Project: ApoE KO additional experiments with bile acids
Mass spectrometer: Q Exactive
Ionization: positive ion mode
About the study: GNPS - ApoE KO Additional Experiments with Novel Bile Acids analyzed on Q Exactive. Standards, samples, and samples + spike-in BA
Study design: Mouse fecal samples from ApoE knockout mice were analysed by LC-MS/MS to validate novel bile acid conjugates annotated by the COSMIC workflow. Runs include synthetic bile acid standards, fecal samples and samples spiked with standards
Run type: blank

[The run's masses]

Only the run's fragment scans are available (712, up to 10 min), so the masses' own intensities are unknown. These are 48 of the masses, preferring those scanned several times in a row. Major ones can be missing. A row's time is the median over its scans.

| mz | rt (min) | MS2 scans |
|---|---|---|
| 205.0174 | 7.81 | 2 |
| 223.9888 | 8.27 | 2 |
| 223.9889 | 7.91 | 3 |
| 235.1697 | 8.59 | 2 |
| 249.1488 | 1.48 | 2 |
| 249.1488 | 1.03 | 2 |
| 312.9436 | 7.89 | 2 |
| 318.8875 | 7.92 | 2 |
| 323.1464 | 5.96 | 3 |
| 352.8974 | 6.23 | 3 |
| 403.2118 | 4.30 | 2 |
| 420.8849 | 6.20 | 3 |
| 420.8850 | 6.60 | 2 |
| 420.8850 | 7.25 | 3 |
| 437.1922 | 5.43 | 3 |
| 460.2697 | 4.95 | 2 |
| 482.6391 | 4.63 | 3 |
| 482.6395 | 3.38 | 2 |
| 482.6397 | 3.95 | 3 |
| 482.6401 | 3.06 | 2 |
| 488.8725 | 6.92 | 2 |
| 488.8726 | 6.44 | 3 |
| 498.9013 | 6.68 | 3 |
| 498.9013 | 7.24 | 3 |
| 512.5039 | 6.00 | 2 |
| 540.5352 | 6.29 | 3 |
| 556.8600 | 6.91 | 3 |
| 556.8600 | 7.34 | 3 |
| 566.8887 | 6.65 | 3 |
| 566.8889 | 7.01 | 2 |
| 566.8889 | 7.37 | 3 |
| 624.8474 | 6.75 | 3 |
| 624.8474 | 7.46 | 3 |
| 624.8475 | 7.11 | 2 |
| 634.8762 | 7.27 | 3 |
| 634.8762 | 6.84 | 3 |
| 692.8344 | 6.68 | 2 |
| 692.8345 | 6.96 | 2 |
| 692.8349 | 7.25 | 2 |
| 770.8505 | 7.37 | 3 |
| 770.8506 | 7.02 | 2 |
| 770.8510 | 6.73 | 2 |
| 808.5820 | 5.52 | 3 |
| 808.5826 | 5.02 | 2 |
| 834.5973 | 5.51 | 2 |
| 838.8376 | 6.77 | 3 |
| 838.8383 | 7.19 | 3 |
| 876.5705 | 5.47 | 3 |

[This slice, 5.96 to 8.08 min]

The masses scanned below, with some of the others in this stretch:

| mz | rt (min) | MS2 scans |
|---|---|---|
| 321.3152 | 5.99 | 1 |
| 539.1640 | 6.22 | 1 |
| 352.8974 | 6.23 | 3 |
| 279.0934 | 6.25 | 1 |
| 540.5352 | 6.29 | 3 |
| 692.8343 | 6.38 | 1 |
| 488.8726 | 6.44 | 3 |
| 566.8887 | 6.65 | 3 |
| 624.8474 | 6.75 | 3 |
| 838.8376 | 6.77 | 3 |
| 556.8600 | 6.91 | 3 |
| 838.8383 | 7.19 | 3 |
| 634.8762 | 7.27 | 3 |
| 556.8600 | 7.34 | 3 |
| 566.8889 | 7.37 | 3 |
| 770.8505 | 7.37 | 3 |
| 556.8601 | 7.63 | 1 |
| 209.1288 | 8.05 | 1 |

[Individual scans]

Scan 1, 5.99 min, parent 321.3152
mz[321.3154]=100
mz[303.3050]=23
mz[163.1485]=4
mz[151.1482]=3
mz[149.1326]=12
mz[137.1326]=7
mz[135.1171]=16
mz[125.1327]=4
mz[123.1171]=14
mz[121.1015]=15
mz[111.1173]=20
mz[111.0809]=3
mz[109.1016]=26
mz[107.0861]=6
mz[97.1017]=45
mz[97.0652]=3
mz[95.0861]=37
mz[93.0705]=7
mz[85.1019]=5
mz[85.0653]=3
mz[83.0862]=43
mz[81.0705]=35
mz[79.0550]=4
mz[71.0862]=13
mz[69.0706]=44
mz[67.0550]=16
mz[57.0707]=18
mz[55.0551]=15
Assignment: Likely formula C22H42O2 ([M+H-H2O]+, ion C22H41O+). Class: Fatty Acyls.
Peak formulas, by exact mass: m/z 55.0551 C4H7+; m/z 57.0707 C4H9+; m/z 67.0550 C5H7+; m/z 69.0706 C5H9+; m/z 71.0862 C5H11+; m/z 79.0550 C6H7+; m/z 81.0705 C6H9+; m/z 83.0862 C6H11+; m/z 85.0653 C5H9O+; m/z 85.1019 C6H13+; m/z 93.0705 C7H9+; m/z 95.0861 C7H11+; m/z 97.0652 C6H9O+; m/z 97.1017 C7H13+; m/z 107.0861 C8H11+; m/z 109.1016 C8H13+; m/z 111.0809 C7H11O+; m/z 111.1173 C8H15+; m/z 121.1015 C9H13+; m/z 123.1171 C9H15+; m/z 125.1327 C9H17+; m/z 135.1171 C10H15+; m/z 137.1326 C10H17+; m/z 149.1326 C11H17+; m/z 151.1482 C11H19+; m/z 163.1485 C12H19+; m/z 303.3050 C22H39+ loss of H2O; m/z 321.3154 C22H41O+ (precursor)

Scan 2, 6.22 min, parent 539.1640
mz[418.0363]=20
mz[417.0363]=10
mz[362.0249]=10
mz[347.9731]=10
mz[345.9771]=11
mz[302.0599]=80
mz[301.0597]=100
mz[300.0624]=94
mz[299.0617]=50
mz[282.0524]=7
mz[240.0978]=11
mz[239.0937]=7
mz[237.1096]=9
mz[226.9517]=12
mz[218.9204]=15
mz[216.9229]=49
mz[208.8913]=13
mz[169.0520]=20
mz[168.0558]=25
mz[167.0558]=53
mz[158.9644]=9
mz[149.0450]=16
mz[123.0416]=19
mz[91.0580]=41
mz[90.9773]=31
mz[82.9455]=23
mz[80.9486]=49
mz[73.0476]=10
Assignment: By mass alone: 168.0558 C10H6N3+, 149.0450 C5H9O5+.

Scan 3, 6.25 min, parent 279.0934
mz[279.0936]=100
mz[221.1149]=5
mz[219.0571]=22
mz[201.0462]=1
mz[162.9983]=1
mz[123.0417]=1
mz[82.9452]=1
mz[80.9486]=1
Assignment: Tentative composition C18H16OP+.

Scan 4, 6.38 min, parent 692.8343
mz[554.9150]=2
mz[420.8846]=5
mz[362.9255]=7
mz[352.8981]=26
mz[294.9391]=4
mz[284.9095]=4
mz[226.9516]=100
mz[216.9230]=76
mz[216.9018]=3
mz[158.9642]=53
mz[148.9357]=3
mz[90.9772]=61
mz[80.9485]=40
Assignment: Likely inorganic or metal-containing ion.

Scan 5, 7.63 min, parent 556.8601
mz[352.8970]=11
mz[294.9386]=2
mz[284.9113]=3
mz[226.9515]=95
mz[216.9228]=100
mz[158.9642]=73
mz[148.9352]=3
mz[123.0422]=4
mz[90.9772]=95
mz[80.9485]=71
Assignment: Likely inorganic or metal-containing ion.

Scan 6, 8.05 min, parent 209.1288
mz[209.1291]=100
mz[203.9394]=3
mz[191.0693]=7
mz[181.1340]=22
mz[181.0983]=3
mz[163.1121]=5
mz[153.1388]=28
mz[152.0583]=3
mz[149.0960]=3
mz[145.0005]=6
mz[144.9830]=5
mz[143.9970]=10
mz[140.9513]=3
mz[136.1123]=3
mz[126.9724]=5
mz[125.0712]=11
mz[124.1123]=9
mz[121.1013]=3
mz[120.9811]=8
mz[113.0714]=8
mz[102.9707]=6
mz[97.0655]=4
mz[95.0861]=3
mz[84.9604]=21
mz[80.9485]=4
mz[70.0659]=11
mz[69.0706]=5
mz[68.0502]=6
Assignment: Tentative composition C11H17N2O2+. This scan alone may not settle the call.
Peak formulas, by exact mass: m/z 68.0502 C4H6N+; m/z 69.0706 C5H9+; m/z 70.0659 C4H8N+; m/z 95.0861 C7H11+; m/z 97.0655 C6H9O+; m/z 113.0714 C5H9N2O+ loss of C6H8O; m/z 121.1013 C9H13+ loss of C2H4N2O2; m/z 124.1123 C8H14N+ loss of C3H3NO2; m/z 125.0712 C6H9N2O+ loss of C5H8O; m/z 136.1123 C9H14N+ loss of C2H3NO2; m/z 149.0960 C10H13O+ loss of CH4N2O; m/z 152.0583 C7H8N2O2+•; m/z 153.1388 C9H17N2+ loss of C2O2; m/z 181.0983 C9H13N2O2+ loss of C2H4; m/z 181.1340 C10H17N2O+ loss of CO; m/z 209.1291 C11H17N2O2+ (precursor)

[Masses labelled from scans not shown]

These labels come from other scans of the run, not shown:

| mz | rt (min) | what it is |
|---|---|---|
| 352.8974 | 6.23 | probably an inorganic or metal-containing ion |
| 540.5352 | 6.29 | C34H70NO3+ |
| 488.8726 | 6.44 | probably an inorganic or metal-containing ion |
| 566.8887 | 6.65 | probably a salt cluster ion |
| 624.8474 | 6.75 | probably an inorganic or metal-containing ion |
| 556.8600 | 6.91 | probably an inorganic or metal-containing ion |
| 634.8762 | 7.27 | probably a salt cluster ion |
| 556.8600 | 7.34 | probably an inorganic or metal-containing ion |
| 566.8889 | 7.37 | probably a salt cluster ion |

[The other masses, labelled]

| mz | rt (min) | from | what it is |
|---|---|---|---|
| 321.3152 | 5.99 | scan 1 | probably C22H42O2 [M+H-H2O]+ |
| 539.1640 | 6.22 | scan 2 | unknown |
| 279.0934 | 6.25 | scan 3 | tentatively C18H16OP+ |
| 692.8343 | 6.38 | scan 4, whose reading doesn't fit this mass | unknown |
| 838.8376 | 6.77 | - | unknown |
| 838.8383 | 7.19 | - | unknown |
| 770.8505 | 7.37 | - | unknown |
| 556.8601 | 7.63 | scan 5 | probably an inorganic or metal-containing ion |
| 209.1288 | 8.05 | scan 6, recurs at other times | tentatively C11H17N2O2+ (perhaps background, or a peak's tail) |